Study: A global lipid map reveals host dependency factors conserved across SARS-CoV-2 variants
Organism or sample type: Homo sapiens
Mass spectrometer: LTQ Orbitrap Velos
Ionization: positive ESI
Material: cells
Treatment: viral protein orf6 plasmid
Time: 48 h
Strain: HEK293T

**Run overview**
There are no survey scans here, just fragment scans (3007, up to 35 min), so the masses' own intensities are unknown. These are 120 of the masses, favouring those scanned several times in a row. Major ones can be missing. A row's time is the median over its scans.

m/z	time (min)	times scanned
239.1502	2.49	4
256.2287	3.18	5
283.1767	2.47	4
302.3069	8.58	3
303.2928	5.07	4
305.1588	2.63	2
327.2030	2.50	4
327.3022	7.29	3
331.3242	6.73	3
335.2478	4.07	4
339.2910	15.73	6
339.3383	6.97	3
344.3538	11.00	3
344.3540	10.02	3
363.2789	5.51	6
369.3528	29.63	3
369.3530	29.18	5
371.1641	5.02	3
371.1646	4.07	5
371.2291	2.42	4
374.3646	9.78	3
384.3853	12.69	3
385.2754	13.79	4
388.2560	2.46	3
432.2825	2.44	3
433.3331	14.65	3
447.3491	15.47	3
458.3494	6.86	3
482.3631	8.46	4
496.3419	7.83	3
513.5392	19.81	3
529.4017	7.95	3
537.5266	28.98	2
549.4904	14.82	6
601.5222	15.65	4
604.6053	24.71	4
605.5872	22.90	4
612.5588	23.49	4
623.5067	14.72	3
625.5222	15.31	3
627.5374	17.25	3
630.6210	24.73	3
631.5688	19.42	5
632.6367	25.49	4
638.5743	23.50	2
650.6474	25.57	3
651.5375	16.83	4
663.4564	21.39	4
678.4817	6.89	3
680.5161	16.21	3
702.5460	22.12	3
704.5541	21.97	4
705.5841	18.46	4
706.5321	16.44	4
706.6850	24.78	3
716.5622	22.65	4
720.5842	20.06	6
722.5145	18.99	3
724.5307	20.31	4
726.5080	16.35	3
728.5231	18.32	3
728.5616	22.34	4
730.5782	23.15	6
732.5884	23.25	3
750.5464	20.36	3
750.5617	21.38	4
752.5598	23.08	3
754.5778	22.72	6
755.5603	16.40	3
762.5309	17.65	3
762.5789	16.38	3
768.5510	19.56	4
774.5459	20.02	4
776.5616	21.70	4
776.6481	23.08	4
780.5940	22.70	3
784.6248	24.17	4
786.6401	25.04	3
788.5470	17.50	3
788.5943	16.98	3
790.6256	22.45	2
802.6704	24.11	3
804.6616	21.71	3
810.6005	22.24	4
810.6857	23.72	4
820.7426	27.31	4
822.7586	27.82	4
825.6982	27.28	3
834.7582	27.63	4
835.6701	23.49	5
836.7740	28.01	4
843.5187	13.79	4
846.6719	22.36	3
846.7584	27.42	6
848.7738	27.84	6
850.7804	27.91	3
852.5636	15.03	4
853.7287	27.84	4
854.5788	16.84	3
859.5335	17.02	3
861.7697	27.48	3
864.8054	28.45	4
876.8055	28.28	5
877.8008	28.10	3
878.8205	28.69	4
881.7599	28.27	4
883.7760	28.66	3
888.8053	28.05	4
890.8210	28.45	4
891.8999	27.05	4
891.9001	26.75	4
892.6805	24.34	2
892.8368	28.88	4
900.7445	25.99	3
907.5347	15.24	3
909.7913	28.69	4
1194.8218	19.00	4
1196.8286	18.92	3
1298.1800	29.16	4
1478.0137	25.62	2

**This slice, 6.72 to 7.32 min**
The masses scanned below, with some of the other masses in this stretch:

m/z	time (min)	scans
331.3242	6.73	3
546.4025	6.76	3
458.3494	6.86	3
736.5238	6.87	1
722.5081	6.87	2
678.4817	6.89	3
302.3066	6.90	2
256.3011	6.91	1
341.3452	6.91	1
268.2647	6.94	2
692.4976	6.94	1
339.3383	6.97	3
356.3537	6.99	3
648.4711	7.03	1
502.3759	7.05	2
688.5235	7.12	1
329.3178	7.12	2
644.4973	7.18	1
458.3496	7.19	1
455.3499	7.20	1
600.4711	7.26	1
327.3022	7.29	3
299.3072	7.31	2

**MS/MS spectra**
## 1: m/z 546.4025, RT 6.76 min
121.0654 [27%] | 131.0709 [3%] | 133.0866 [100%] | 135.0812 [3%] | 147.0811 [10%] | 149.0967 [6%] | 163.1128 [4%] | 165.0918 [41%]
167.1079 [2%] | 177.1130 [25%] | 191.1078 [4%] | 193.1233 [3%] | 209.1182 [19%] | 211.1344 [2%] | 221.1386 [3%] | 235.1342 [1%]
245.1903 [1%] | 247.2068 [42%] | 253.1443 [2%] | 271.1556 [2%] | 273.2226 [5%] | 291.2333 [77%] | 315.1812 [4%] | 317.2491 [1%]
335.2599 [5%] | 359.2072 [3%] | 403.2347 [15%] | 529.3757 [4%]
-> Tentatively CCCCCCCCCc1ccc(OCCOCCOCCOCCOCCOCCOCCO)cc1 or a related isomer (C29H52O8, [M+NH4]+). Estimated probability 0.51.
Peaks:
  m/z 121.0654 C8H9O+
  m/z 147.0811 C10H11O+
  m/z 149.0967 C10H13O+
  m/z 163.1128 C11H15O+
  m/z 165.0918 C10H13O2+
  m/z 209.1182 C12H17O3+
  m/z 247.2068 C17H27O+
  m/z 273.2226 C19H29O+
  m/z 291.2333 C19H31O2+
  m/z 403.2347 C20H35O8+
  m/z 529.3757 C29H53O8+ (NH3 lost)
Structure candidates for C29H52O8 [M+NH4]+, most likely first:
  CCCCCCCCCc1ccc(OCCOCCOCCOCCOCCOCCOCCO)cc1: 0.21
  CCCCCCC(C)(C)c1ccc(OCCOCCOCCOCCOCCOCCOCCO)cc1: 0.17
  other: 0.62

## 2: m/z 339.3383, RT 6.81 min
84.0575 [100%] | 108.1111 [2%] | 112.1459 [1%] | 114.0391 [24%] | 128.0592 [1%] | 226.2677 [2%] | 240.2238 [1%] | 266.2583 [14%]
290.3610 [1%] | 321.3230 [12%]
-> Composition C21H43N2O+; not identified further. This scan alone may not settle the call. Estimated probability 0.93.

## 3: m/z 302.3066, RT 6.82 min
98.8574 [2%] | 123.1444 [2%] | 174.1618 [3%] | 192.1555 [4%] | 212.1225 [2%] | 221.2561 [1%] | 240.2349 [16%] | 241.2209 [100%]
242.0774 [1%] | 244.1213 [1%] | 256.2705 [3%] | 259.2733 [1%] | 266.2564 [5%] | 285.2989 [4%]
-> Composition C18H40NO2+; not identified further. Much of the strong signal is not assigned to this ion.

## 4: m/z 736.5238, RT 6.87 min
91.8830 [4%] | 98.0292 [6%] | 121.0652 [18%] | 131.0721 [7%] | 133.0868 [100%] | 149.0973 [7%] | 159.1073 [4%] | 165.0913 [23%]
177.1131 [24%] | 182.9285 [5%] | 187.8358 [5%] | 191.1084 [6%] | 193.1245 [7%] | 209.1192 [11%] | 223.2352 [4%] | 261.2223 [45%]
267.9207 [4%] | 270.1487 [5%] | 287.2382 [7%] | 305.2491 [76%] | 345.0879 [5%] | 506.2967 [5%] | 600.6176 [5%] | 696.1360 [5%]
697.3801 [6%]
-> Likely formula C38H70O12 ([M+NH4]+, ion C38H74NO12+). Estimated probability 0.84.
Peaks:
  m/z 121.0652 C8H9O+
  m/z 133.0868 C6H13O3+
  m/z 149.0973 C10H13O+
  m/z 165.0913 C10H13O2+
  m/z 177.1131 C8H17O4+
  m/z 191.1084 C12H15O2+
  m/z 261.2223 C18H29O+
  m/z 287.2382 C20H31O+
  m/z 305.2491 C20H33O2+
Structure candidates for C38H70O12 [M+NH4]+, most likely first:
  CCCCCCCCCCc1ccc(OCCOCCOCCOCCOCCOCCOCCOCCOCCOCCOCCO)cc1 (in silico): 0.21
  other: 0.79

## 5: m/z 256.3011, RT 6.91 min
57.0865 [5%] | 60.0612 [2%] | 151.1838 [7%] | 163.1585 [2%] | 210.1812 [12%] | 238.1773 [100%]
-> Ion formula probably C17H38N+. Much of the strong signal is not assigned to this ion.

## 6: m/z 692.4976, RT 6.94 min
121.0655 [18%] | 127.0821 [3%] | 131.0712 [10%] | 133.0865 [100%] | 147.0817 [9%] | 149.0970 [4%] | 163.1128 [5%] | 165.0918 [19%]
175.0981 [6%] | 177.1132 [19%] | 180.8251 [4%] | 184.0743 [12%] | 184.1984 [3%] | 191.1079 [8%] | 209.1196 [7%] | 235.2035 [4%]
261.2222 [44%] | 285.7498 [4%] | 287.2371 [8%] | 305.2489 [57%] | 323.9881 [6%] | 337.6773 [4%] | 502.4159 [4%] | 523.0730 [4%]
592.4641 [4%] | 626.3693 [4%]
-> Likely formula C36H66O11 ([M+NH4]+, ion C36H70NO11+). Estimated probability 0.91.
Peaks:
  m/z 121.0655 C8H9O+
  m/z 131.0712 C6H11O3+
  m/z 133.0865 C6H13O3+
  m/z 147.0817 C10H11O+
  m/z 149.0970 C10H13O+
  m/z 163.1128 C11H15O+
  m/z 165.0918 C10H13O2+
  m/z 175.0981 C8H15O4+
  m/z 177.1132 C8H17O4+
  m/z 191.1079 C12H15O2+
  m/z 261.2222 C18H29O+
  m/z 305.2489 C20H33O2+
Structure candidates for C36H66O11 [M+NH4]+, most likely first:
  CCCCCCCCCCc1ccc(OCCOCCOCCOCCOCCOCCOCCOCCOCCOCCO)cc1 (in silico): 0.19
  CCCCCCCCCCc1ccccc1OCCOCCOCCOCCOCCOCCOCCOCCOCCOCCO: 0.04
  other: 0.77

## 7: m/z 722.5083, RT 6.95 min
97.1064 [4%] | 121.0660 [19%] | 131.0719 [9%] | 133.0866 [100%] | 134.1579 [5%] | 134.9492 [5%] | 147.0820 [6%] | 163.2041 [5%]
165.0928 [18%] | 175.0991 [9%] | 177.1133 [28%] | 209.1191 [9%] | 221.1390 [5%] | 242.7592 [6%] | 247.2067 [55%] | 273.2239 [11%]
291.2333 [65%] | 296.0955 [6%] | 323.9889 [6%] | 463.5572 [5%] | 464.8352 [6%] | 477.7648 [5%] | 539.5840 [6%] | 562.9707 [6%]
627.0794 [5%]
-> Tentatively CCCCCCCCCc1ccc(OCCOCCOCCOCCOCCOCCOCCOCCOCCOCCOCCO)cc1 or a related isomer (C37H68O12, [M+NH4]+). Estimated probability 0.52. Likely class: Phenol ethers.
Peaks:
  m/z 121.0660 C8H9O+
  m/z 133.0866 C6H13O3+
  m/z 147.0820 C10H11O+
  m/z 177.1133 C8H17O4+
  m/z 209.1191 C12H17O3+
  m/z 221.1390 C10H21O5+
  m/z 247.2067 C17H27O+
  m/z 291.2333 C19H31O2+
Structure candidates for C37H68O12 [M+NH4]+, most likely first:
  CCCCCCCCCc1ccc(OCCOCCOCCOCCOCCOCCOCCOCCOCCOCCOCCO)cc1: 0.39
  CCCCCCC(C)(C)c1ccc(OCCOCCOCCOCCOCCOCCOCCOCCOCCOCCOCCO)cc1: 0.05
  CCC(C)CCC(CC)c1ccc(OCCOCCOCCOCCOCCOCCOCCOCCOCCOCCOCCO)cc1: 0.05
  CCCCCC(C)(CC)c1ccc(OCCOCCOCCOCCOCCOCCOCCOCCOCCOCCOCCO)cc1: 0.04
  other: 0.47

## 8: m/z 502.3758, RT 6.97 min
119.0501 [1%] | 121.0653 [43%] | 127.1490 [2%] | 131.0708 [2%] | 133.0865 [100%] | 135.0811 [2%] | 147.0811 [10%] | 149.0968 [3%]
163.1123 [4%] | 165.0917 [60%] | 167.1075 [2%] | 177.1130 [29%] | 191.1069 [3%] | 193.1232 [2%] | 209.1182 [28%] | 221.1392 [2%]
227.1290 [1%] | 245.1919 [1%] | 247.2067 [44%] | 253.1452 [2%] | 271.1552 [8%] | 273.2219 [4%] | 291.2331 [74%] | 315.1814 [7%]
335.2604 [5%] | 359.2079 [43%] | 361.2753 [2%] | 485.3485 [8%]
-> Tentatively CCCCCCCCCc1ccc(OCCOCCOCCOCCOCCOCCO)cc1 or a related isomer (C27H48O7, [M+NH4]+). Estimated probability 0.52. Likely class: Benzene and substituted derivatives.
Peaks:
  m/z 121.0653 C8H9O+
  m/z 147.0811 C10H11O+
  m/z 165.0917 C10H13O2+
  m/z 209.1182 C12H17O3+
  m/z 247.2067 C17H27O+
  m/z 271.1552 C14H23O5+
  m/z 315.1814 C16H27O6+
  m/z 359.2079 C18H31O7+
  m/z 485.3485 C27H49O7+ (NH3 lost)
Structure candidates for C27H48O7 [M+NH4]+, most likely first:
  CCCCCCCCCc1ccc(OCCOCCOCCOCCOCCOCCO)cc1: 0.37
  CCCCCCC(C)(C)c1ccc(OCCOCCOCCOCCOCCOCCO)cc1: 0.29
  CCC(C)CCC(CC)c1ccc(OCCOCCOCCOCCOCCOCCO)cc1: 0.04
  other: 0.30

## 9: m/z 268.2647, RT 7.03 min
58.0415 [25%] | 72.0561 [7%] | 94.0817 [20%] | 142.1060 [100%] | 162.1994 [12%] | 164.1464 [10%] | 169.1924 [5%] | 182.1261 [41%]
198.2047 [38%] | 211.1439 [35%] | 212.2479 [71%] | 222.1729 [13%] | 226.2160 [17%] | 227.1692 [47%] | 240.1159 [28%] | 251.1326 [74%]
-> Ion formula probably C17H34NO+. This scan alone may not settle the call. Much of the strong signal is not assigned to this ion.

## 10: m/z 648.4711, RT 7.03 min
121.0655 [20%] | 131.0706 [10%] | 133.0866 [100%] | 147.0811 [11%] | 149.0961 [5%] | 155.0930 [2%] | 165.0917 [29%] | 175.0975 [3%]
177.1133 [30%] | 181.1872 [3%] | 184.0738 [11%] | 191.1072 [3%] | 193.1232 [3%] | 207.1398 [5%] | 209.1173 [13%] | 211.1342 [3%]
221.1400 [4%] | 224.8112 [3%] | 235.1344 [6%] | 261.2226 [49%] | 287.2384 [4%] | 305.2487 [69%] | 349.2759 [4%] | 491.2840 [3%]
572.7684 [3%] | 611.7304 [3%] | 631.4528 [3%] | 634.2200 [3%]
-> Likely formula C34H62O10 ([M+NH4]+, ion C34H66NO10+). Estimated probability 0.96.
Peaks:
  m/z 121.0655 C8H9O+
  m/z 131.0706 C6H11O3+
  m/z 147.0811 C10H11O+
  m/z 149.0961 C10H13O+
  m/z 165.0917 C10H13O2+
  m/z 207.1398 C13H19O2+
  m/z 209.1173 C12H17O3+
  m/z 235.1344 C14H19O3+
  m/z 261.2226 C18H29O+
  m/z 305.2487 C20H33O2+
  m/z 349.2759 C22H37O3+
Structure candidates for C34H62O10 [M+NH4]+, most likely first:
  CCCCCCCCCCc1ccc(OCCOCCOCCOCCOCCOCCOCCOCCOCCO)cc1 (in silico): 0.15
  other: 0.85

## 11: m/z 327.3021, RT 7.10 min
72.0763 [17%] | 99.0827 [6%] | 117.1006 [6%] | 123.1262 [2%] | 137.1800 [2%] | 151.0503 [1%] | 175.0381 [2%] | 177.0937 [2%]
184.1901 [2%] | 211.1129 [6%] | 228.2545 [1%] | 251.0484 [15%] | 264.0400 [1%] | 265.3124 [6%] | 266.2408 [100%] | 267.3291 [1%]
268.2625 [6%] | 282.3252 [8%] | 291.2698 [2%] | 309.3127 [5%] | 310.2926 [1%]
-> Ion formula probably C19H39N2O2+. This scan alone may not settle the call. Much of the strong signal is not assigned to this ion.

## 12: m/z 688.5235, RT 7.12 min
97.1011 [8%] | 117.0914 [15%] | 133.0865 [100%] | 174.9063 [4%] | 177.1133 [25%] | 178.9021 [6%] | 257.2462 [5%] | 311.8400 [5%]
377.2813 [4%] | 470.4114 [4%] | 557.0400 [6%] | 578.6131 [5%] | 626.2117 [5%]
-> Tentatively CCCCCCCCCCCCOCCOCCOCCOCCOCCOCCOCCOCCOCCOCCOCCO or a related isomer (C34H70O12, [M+NH4]+). Estimated probability 0.66. Likely class: Organooxygen compounds.
Peaks:
  m/z 97.1011 C7H13+
  m/z 117.0914 C6H13O2+
  m/z 133.0865 C6H13O3+
  m/z 177.1133 C8H17O4+

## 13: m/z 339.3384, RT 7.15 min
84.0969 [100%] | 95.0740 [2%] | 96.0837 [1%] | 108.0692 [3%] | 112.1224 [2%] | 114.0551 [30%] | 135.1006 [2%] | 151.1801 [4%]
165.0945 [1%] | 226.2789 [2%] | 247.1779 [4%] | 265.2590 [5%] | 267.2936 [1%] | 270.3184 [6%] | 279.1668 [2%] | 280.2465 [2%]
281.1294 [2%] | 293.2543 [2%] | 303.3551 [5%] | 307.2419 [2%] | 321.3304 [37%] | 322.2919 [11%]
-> Ion formula probably C21H43N2O+. This scan alone may not settle the call. Much of the strong signal is not assigned to this ion.

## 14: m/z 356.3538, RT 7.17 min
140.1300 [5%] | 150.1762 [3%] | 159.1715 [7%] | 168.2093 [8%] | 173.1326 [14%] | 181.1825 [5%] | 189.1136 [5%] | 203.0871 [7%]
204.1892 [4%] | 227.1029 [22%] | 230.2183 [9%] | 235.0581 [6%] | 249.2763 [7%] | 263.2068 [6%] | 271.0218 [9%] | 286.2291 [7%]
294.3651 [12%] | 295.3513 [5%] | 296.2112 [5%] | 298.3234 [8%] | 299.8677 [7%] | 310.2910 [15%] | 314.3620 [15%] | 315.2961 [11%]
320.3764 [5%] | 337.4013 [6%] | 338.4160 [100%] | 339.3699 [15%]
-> Ion formula probably C22H46NO2+. Much of the strong signal is not assigned to this ion.

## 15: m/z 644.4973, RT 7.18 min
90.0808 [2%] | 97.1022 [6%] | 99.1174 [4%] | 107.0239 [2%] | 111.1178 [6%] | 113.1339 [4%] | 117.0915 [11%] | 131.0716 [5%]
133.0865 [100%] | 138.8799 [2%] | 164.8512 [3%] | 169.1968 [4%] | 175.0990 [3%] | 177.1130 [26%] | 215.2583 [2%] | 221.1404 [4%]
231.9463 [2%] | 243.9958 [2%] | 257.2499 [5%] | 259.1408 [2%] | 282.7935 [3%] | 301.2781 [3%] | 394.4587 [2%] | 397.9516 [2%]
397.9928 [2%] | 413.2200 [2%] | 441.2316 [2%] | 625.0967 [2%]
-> Tentatively CCCCCCCCCCCCOCCOCCOCCOCCOCCOCCOCCOCCOCCOCCO or a related isomer (C32H66O11, [M+NH4]+). Estimated probability 0.69. Likely class: Organooxygen compounds.
Peaks:
  m/z 97.1022 C7H13+
  m/z 111.1178 C8H15+
  m/z 113.1339 C8H17+
  m/z 117.0915 C6H13O2+
  m/z 131.0716 C6H11O3+
  m/z 133.0865 C6H13O3+
  m/z 169.1968 C12H25+
  m/z 177.1130 C8H17O4+

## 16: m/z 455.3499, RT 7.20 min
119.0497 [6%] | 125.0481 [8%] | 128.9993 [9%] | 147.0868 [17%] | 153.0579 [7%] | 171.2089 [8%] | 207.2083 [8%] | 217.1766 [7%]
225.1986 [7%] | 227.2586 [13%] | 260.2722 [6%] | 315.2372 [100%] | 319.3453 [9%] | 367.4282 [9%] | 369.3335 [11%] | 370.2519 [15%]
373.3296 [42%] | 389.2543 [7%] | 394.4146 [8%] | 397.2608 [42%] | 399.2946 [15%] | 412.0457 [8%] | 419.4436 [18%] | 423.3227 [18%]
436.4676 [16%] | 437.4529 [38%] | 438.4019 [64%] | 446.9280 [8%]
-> Ion formula probably C25H47N2O5+. This scan alone may not settle the call. Much of the strong signal is not assigned to this ion.

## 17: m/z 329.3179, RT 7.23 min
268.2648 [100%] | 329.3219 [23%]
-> Composition C19H41N2O2+; not identified further. This scan alone may not settle the call. Estimated probability 0.97.
Peaks:
  m/z 268.2648 C17H34NO+ (C2H7NO lost)
Structure candidates for C19H40N2O2 [M+H]+, most likely first:
  N,N-dimethyl-3-(tetradecanoylamino)propan-1-amine oxide, CCCCCCCCCCCCCC(=O)NCCC[N+](C)(C)[O-]: 0.25
  other: 0.75

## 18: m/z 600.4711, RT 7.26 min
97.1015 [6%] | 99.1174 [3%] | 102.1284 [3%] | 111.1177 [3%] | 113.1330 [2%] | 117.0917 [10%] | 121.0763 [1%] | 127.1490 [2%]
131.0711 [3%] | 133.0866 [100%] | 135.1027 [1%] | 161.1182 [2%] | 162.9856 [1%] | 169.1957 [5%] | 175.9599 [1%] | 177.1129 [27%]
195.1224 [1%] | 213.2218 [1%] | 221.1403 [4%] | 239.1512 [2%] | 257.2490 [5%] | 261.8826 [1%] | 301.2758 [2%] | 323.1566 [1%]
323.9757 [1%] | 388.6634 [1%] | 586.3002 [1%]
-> Likely Polidocanol, CCCCCCCCCCCCOCCOCCOCCOCCOCCOCCOCCOCCOCCO or a close isomer (C30H62O10, [M+NH4]+). Estimated probability 0.76. Likely class: Organooxygen compounds.
Peaks:
  m/z 97.1015 C7H13+
  m/z 117.0917 C6H13O2+
  m/z 133.0866 C6H13O3+
  m/z 169.1957 C12H25+
  m/z 177.1129 C8H17O4+
  m/z 257.2490 C16H33O2+

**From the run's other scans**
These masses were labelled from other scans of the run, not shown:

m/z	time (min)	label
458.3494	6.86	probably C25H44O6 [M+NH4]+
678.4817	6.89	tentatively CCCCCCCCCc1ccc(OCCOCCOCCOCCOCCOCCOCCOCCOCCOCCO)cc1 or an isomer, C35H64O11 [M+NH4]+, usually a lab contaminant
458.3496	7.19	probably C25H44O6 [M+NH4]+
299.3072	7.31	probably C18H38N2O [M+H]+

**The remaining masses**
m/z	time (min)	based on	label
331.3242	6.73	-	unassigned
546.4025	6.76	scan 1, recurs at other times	tentatively CCCCCCCCCc1ccc(OCCOCCOCCOCCOCCOCCOCCO)cc1 or an isomer, C29H52O8 [M+NH4]+, usually a lab contaminant (perhaps background, or a peak's tail)
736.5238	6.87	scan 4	probably C38H70O12 [M+NH4]+
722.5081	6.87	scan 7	tentatively CCCCCCCCCc1ccc(OCCOCCOCCOCCOCCOCCOCCOCCOCCOCCOCCO)cc1 or an isomer, C37H68O12 [M+NH4]+, usually a lab contaminant
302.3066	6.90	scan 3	probably C18H40NO2+ (the spectrum may be mixed)
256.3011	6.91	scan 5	tentatively C17H38N+ (the spectrum may be mixed)
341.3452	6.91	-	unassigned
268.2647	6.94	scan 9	tentatively C17H34NO+ (the spectrum may be mixed)
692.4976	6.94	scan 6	probably C36H66O11 [M+NH4]+
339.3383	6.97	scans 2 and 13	probably C21H43N2O+
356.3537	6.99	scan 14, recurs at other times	tentatively C22H46NO2+ (the spectrum may be mixed) (perhaps background, or a peak's tail)
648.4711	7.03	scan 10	probably C34H62O10 [M+NH4]+
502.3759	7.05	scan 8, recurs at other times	tentatively CCCCCCCCCc1ccc(OCCOCCOCCOCCOCCOCCO)cc1 or an isomer, C27H48O7 [M+NH4]+, usually a lab contaminant (perhaps background, or a peak's tail)
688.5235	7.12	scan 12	tentatively CCCCCCCCCCCCOCCOCCOCCOCCOCCOCCOCCOCCOCCOCCOCCO or an isomer, C34H70O12 [M+NH4]+, usually a lab contaminant
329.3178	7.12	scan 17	probably C19H41N2O2+
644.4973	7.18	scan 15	tentatively CCCCCCCCCCCCOCCOCCOCCOCCOCCOCCOCCOCCOCCOCCO or an isomer, C32H66O11 [M+NH4]+, usually a lab contaminant
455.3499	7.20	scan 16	tentatively C25H47N2O5+ (the spectrum may be mixed)
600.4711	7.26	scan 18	likely Polidocanol or an isomer, C30H62O10 [M+NH4]+, usually a lab contaminant
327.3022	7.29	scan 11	tentatively C19H39N2O2+ (the spectrum may be mixed)